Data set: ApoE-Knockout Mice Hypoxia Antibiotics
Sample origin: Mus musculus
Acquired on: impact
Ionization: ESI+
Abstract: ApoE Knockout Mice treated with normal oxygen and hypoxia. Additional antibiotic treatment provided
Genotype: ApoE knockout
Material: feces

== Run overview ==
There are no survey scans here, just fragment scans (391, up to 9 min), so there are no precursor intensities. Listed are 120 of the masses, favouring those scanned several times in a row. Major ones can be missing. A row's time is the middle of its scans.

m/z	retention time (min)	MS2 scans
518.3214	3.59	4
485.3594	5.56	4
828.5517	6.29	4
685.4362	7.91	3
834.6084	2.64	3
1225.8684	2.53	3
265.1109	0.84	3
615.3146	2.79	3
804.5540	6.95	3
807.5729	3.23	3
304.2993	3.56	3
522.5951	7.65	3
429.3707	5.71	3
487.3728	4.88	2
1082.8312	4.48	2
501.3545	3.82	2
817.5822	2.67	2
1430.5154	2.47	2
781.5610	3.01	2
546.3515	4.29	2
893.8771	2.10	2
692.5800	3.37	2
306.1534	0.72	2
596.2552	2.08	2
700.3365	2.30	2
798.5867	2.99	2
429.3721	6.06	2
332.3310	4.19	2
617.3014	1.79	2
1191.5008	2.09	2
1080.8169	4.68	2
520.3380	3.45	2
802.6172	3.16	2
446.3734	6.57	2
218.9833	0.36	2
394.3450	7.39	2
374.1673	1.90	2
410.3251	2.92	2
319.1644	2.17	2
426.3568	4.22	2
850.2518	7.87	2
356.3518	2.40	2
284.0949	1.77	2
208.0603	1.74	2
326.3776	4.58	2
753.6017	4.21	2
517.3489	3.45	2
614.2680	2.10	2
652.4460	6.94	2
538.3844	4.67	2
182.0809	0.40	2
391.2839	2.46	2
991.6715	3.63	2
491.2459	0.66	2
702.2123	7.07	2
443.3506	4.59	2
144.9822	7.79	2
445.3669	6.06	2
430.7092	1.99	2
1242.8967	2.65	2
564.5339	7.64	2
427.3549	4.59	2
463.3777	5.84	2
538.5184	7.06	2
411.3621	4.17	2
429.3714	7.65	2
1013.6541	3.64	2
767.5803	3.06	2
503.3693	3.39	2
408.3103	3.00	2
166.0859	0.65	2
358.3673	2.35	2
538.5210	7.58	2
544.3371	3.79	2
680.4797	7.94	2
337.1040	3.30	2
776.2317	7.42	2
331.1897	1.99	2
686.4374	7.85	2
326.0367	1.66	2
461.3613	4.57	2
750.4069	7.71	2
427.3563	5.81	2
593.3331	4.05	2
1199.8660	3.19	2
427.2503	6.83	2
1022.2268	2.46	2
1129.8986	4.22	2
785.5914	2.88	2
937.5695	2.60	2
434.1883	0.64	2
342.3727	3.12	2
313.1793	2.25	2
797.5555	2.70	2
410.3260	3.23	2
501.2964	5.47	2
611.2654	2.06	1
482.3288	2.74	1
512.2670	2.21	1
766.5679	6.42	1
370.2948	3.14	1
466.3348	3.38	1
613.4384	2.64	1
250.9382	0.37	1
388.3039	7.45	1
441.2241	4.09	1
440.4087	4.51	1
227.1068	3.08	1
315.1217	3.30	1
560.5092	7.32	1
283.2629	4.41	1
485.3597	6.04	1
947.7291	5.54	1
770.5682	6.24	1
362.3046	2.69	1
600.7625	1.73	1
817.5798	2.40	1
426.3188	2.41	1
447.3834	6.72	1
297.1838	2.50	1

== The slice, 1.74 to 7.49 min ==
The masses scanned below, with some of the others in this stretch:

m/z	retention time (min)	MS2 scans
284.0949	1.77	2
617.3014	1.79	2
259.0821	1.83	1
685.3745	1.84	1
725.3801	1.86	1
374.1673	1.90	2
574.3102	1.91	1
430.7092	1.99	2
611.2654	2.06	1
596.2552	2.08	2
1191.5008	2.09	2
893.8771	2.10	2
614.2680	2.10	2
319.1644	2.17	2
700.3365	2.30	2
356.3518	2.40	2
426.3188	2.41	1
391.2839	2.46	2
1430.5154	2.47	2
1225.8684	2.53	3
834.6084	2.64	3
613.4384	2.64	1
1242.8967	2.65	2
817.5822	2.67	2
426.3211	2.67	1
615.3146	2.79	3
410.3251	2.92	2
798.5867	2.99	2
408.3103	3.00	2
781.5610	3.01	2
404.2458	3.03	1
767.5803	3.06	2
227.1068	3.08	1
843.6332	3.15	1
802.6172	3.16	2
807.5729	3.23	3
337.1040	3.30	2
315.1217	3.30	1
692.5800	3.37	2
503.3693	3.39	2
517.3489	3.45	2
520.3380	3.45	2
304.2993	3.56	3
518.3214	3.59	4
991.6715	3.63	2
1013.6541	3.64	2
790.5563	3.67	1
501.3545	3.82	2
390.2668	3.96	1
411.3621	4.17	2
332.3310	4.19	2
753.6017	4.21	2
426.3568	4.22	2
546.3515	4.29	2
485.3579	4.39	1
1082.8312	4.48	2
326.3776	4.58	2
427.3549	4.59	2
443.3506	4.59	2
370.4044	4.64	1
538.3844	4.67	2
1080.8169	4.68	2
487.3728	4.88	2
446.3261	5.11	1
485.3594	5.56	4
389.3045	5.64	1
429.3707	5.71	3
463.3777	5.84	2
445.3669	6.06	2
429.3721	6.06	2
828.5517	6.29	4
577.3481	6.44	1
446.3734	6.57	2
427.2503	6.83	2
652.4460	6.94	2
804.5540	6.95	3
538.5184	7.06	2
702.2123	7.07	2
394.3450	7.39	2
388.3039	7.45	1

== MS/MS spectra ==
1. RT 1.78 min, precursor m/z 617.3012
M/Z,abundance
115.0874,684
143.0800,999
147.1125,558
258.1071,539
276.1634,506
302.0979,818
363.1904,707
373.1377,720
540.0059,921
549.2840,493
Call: Small ions: 147.1125 C6H15N2O2+. Formula: undetermined. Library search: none.

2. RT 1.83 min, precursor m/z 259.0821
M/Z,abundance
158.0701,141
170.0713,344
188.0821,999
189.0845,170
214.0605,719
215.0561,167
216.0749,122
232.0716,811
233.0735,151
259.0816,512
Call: Likely formula C12H10N4O3 ([M+H]+, ion C12H11N4O3+). Class: Pteridines and derivatives.
Peaks:
m/z 158.0701 C9H8N3+
m/z 170.0713 C10H8N3+ (C2H3NO3 lost)
m/z 214.0605 C11H8N3O2+ (CH3NO lost)
m/z 215.0561 C10H7N4O2+ (C2H4O lost)
m/z 216.0749 C11H10N3O2+ (HNCO lost)
m/z 232.0716 C11H10N3O3+ (HCN lost)
m/z 259.0816 C12H11N4O3+ (precursor)
Chance of each structure for C12H10N4O3 [M+H]+:
11-hydroxylumichrome, Cc1cc2nc3[nH]c(=O)[nH]c(=O)c3nc2cc1CO (0.30)
8-(hydroxymethyl)-7-methyl-1H-benzo[g]pteridine-2,4-dione, Cc1cc2nc3c(=O)[nH]c(=O)nc-3[nH]c2cc1CO (in silico) (0.06)
none of these (0.64)

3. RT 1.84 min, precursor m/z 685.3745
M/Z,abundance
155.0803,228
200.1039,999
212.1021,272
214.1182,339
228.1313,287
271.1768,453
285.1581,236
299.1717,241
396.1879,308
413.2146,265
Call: Formula: undetermined. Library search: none.

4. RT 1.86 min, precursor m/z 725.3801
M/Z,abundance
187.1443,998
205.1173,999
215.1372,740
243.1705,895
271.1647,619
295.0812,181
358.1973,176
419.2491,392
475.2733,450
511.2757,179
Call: Formula: undetermined. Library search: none.

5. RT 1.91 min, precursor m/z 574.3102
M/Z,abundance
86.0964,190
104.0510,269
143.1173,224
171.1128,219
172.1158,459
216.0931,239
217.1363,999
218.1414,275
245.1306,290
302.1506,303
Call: Small ions: 143.1173 C7H15N2O+, 86.0964 C5H12N+. Often a marker: 86.0964 (leucine or isoleucine immonium); isomers are possible. Formula: undetermined. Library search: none.

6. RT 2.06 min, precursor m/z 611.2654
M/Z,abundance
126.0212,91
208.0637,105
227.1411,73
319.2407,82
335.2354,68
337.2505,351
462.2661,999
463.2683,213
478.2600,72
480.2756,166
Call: Likely formula C26H43NO10S2 ([M+NH4]+, ion C26H47N2O10S2+). This scan alone may not settle the call.
Peaks:
m/z 126.0212 C2H8NO3S+
m/z 208.0637 C7H14NO4S+
m/z 227.1411 C16H19O+
m/z 462.2661 C22H40NO9+

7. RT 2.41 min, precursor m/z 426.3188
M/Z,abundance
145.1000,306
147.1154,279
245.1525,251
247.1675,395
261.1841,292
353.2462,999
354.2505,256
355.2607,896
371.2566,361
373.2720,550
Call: Ion formula probably C24H44NO5+. Class: Steroids and steroid derivatives.
Peaks:
m/z 145.1000 C11H13+
m/z 147.1154 C11H15+
m/z 355.2607 C24H35O2+
m/z 373.2720 C24H37O3+ (2 H2O + NH3 lost)

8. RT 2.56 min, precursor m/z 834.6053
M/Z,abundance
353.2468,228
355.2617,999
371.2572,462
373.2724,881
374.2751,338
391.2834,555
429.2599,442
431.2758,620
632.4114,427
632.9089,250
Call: Ion formula probably C48H84NO10+. Class: Steroids and steroid derivatives.
Peaks:
m/z 353.2468 C24H33O2+
m/z 355.2617 C24H35O2+
m/z 371.2572 C24H35O3+
m/z 373.2724 C24H37O3+
m/z 391.2834 C24H39O4+
m/z 429.2599 C26H37O5+
m/z 431.2758 C26H39O5+
m/z 632.4114 C36H58NO8+

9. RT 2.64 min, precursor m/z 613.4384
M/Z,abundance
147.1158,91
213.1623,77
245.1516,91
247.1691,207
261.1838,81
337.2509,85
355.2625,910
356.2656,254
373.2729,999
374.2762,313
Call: Small ions: 147.1158 C11H15+. Formula: undetermined. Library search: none.

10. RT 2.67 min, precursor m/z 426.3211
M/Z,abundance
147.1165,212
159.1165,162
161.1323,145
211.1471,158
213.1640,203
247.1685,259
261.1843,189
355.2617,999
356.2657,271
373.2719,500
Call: Formula C24H40O5, ion [M+NH4]+. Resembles cholic acid (CC(CCC(=O)O)C1CCC2C3C(O)CC4CC(O)CCC4(C)C3CC(O)C12C) but not peak for peak; possibly an isomer. Class: Steroids and steroid derivatives.
Peaks:
m/z 147.1165 C11H15+
m/z 159.1165 C12H15+
m/z 161.1323 C12H17+
m/z 211.1471 C16H19+
m/z 355.2617 C24H35O2+
m/z 373.2719 C24H37O3+ (2 H2O + NH3 lost)

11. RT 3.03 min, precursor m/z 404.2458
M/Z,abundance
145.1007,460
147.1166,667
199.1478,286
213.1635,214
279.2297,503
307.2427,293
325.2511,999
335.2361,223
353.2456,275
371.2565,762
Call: Composition C20H38NO5S+; not identified further. This scan alone may not settle the call. Much of the strong signal is not assigned to this ion.

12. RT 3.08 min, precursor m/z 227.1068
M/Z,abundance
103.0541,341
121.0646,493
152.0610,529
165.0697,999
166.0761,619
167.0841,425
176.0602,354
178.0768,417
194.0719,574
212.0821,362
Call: Tentatively Pinosylvin methyl ether, COc1cc(O)cc(C=Cc2ccccc2)c1 (C15H14O2, [M+H]+).
Peaks:
m/z 103.0541 C8H7+
m/z 121.0646 C8H9O+
m/z 152.0610 C12H8+•
m/z 165.0697 C13H9+ (C2H6O2 lost)
m/z 166.0761 C13H10+•
m/z 167.0841 C13H11+ (C2H4O2 lost)
m/z 178.0768 C14H10+•
m/z 194.0719 C14H10O+•
m/z 212.0821 C14H12O2+•
Chance of each structure for C15H14O2 [M+H]+:
Pinosylvin methyl ether, COc1cc(O)cc(C=Cc2ccccc2)c1 (0.61)
5-methoxy-2-[(E)-2-phenylethenyl]phenol, COc1ccc(C=Cc2ccccc2)c(O)c1 (0.06)
none of these (0.33)

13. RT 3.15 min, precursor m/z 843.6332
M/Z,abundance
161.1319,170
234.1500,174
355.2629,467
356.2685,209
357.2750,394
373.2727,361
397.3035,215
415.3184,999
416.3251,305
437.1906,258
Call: Small ions: 161.1319 C12H17+. Formula: undetermined. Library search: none.

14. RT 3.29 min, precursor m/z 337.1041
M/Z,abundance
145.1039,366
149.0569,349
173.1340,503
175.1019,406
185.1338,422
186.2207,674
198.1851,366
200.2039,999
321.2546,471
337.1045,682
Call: Composition C18H18NaO5+; not identified further. This ion alone may not settle the call. Much of the strong signal is not assigned to this ion.

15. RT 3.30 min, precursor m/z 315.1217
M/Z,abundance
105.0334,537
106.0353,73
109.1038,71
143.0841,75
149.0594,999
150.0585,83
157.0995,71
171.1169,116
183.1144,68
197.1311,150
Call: Likely Diethylene glycol dibenzoate, O=C(OCCOCCOC(=O)c1ccccc1)c1ccccc1 or a close isomer (C18H18O5, [M+H]+).
Peaks:
m/z 105.0334 C7H5O+
m/z 143.0841 C11H11+
m/z 149.0594 C9H9O2+
m/z 157.0995 C12H13+
m/z 171.1169 C13H15+
m/z 197.1311 C15H17+
Chance of each structure for C18H18O5 [M+H]+:
Diethylene glycol dibenzoate, O=C(OCCOCCOC(=O)c1ccccc1)c1ccccc1 (0.47)
none of these (0.53)

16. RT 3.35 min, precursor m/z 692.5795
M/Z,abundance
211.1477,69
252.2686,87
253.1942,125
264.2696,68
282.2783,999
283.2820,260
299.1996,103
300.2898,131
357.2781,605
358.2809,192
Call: Ion formula probably C42H78NO6+.
Peaks:
m/z 211.1477 C16H19+
m/z 252.2686 C17H34N+
m/z 253.1942 C19H25+
m/z 282.2783 C18H36NO+
m/z 299.1996 C20H27O2+
m/z 300.2898 C18H38NO2+
m/z 357.2781 C24H37O2+

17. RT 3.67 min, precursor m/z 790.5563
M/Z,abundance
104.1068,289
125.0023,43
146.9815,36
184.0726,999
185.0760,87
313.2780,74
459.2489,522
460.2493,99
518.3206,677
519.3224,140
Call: Tentatively the lipid PC 34:2;O2 (C42H80NO10P, [M+H]+). This scan alone may not settle the call.
Peaks:
m/z 104.1068 C5H14NO+
m/z 184.0726 C5H15NO4P+
m/z 459.2489 C23H40O7P+
m/z 518.3206 C26H49NO7P+

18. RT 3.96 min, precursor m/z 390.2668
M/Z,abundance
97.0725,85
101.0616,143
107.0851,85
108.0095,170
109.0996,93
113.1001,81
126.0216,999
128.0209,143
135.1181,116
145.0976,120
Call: Likely the lipid FA 18:1 amide of taurine (C20H39NO4S, [M+H]+).
Peaks:
m/z 107.0851 C8H11+
m/z 126.0216 C2H8NO3S+

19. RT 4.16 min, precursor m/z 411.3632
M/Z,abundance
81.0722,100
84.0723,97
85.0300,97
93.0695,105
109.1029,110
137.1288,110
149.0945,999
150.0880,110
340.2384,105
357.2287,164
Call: Ion formula probably C29H47O+. This scan alone may not settle the call.
Peaks:
m/z 93.0695 C7H9+
m/z 149.0945 C10H13O+

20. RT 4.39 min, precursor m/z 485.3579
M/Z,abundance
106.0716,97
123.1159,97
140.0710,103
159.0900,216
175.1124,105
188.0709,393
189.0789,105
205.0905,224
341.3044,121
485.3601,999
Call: Small ions: 123.1159 C9H15+. Formula: undetermined. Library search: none.

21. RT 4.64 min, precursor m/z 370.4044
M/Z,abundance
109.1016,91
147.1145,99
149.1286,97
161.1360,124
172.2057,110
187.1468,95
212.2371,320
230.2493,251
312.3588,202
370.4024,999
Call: Ion formula probably C24H52NO+.

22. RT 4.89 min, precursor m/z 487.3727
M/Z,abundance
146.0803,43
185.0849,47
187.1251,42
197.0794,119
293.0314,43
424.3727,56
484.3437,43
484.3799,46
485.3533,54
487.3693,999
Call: Small ions: 146.0803 C6H12NO3+. Formula: undetermined. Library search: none.

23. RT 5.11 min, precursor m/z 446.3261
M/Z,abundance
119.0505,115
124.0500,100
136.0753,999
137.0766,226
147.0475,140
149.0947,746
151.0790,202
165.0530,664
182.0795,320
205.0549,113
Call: Composition C27H44NO4+; not identified further. This scan alone may not settle the call.
Peaks:
m/z 136.0753 C8H10NO+
m/z 149.0947 C10H13O+
m/z 165.0530 C9H9O3+
m/z 182.0795 C9H12NO3+

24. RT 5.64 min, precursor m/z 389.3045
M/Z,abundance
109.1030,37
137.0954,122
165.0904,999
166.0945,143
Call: Ion formula probably C25H41O3+. This scan alone may not settle the call.
Peaks:
m/z 137.0954 C9H13O+
m/z 165.0904 C10H13O2+

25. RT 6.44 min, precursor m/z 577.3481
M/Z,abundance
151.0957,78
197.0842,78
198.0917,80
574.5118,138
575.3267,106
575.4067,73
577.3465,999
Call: Ion formula probably C34H50NaO6+. This ion alone may not settle the call.

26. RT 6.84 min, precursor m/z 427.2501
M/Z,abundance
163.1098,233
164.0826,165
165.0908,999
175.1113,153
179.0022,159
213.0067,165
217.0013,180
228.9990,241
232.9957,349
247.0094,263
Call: Small ions: 165.0908 C10H13O2+. Formula: undetermined. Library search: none.

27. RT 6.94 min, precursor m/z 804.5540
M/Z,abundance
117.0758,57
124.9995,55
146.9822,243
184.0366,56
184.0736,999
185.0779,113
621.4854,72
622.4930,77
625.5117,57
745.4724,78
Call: Ion formula probably C46H79NO8P+. This scan alone may not settle the call.

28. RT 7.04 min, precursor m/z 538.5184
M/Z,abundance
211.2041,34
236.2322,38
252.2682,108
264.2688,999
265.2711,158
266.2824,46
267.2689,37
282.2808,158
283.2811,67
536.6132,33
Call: Composition C34H68NO3+; not identified further. This scan alone may not settle the call.

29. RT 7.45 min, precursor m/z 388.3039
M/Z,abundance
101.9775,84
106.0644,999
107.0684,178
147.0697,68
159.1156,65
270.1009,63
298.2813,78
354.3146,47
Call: Small ions: 159.1156 C12H15+, 106.0644 C7H8N+. Tentative formulas, best first: C21H42NO5+, score 0.41. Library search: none.

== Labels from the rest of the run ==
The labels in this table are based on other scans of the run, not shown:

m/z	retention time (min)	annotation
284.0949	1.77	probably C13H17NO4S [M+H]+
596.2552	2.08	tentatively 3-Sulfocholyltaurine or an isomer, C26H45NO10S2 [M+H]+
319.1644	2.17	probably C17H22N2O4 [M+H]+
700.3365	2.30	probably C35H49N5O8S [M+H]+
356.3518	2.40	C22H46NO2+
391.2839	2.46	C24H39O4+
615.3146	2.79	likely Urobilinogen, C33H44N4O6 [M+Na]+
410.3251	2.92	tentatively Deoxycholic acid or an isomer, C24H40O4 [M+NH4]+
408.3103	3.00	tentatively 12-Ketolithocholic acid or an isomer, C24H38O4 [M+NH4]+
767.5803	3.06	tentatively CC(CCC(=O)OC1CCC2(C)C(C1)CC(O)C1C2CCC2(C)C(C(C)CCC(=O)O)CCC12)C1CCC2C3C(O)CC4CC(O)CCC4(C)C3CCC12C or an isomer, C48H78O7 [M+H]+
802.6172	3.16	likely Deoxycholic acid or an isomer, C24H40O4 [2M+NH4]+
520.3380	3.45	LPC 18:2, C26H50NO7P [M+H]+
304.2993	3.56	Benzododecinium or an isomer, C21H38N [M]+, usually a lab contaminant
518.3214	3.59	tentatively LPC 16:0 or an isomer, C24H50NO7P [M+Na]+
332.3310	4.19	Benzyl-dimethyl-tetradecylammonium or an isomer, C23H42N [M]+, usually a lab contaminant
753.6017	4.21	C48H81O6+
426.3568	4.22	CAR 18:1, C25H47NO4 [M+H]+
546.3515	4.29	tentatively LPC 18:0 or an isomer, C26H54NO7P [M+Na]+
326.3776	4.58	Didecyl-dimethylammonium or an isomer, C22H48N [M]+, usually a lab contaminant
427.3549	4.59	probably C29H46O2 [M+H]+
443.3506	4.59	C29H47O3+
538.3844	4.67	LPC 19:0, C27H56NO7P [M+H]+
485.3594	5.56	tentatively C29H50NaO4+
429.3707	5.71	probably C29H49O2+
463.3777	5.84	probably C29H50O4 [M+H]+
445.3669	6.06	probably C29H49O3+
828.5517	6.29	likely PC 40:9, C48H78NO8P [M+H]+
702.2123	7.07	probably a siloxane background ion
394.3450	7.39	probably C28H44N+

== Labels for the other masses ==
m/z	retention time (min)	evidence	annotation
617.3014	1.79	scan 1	no label
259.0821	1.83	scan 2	probably C12H10N4O3 [M+H]+
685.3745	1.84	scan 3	no label
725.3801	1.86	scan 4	no label
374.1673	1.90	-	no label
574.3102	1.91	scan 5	no label
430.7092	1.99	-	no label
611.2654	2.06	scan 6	probably C26H43NO10S2 [M+NH4]+
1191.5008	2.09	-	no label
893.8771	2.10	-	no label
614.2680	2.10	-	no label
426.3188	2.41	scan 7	tentatively C24H44NO5+
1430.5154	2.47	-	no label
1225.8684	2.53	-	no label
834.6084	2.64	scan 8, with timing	probably [2M+NH4]+ of the molecule that gives 426.3211 (tentatively cholic acid or an isomer)
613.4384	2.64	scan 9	no label
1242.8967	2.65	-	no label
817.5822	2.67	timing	probably [2M+H]+ of the molecule that gives 426.3211 (tentatively cholic acid or an isomer)
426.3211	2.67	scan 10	tentatively cholic acid or an isomer, C24H40O5 [M+NH4]+
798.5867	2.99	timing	probably [2M+NH4]+ of the molecule that gives 408.3103 (tentatively 12-Ketolithocholic acid or an isomer)
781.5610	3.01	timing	probably [2M+H]+ of the molecule that gives 408.3103 (tentatively 12-Ketolithocholic acid or an isomer)
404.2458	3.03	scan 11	probably C20H38NO5S+ (the spectrum may be mixed)
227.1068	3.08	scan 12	tentatively Pinosylvin methyl ether, C15H14O2 [M+H]+
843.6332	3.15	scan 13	no label
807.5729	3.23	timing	probably [2M+Na]+ of the molecule that gives 802.6172 (likely Deoxycholic acid or an isomer)
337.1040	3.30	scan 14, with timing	probably [M+Na]+ of the molecule that gives 315.1217 (likely Diethylene glycol dibenzoate or an isomer), usually a lab contaminant
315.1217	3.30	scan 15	likely Diethylene glycol dibenzoate or an isomer, C18H18O5 [M+H]+, usually a lab contaminant
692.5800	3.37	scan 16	tentatively C42H78NO6+
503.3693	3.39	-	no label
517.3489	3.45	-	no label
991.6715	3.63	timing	probably [2M+H]+ of the molecule that gives 518.3214 (tentatively LPC 16:0 or an isomer)
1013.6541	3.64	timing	probably [2M+Na]+ of the molecule that gives 518.3214 (tentatively LPC 16:0 or an isomer)
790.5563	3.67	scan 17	tentatively PC 34:2;O2, C42H80NO10P [M+H]+
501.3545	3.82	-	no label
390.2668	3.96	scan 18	likely FA 18:1 amide of taurine, C20H39NO4S [M+H]+
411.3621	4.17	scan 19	tentatively C29H47O+
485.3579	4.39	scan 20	no label
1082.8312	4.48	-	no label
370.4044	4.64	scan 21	tentatively C24H52NO+
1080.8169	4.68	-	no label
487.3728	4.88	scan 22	no label
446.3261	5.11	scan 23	probably C27H44NO4+
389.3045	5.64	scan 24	tentatively C25H41O3+
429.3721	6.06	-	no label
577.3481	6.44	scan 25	tentatively C34H50NaO6+
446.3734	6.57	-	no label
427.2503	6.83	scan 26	no label
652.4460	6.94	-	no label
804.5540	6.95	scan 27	tentatively C46H79NO8P+
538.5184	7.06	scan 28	probably C34H68NO3+
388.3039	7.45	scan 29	no label

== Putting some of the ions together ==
- At 2.67 min, 3 masses probably come from one molecule, tentatively cholic acid or an isomer (C24H40O5): 426.3211 [M+NH4]+, 817.5822 [2M+H]+ and 834.6084 [2M+NH4]+.
- At 3.00 min, 3 masses probably come from one molecule, tentatively 12-Ketolithocholic acid or an isomer (C24H38O4): 408.3103 [M+NH4]+, 781.5610 [2M+H]+ and 798.5867 [2M+NH4]+.
- At 3.16 min, 2 masses probably come from one molecule, likely Deoxycholic acid or an isomer (C24H40O4): 802.6172 [2M+NH4]+ and 807.5729 [2M+Na]+.
- At 3.30 min, 2 masses probably come from one molecule, likely Diethylene glycol dibenzoate or an isomer (C18H18O5), usually a lab contaminant: 315.1217 [M+H]+ and 337.1040 [M+Na]+.
- At 3.59 min, 3 masses probably come from one molecule, tentatively LPC 16:0 or an isomer (C24H50NO7P): 518.3214 [M+Na]+, 991.6715 [2M+H]+ and 1013.6541 [2M+Na]+.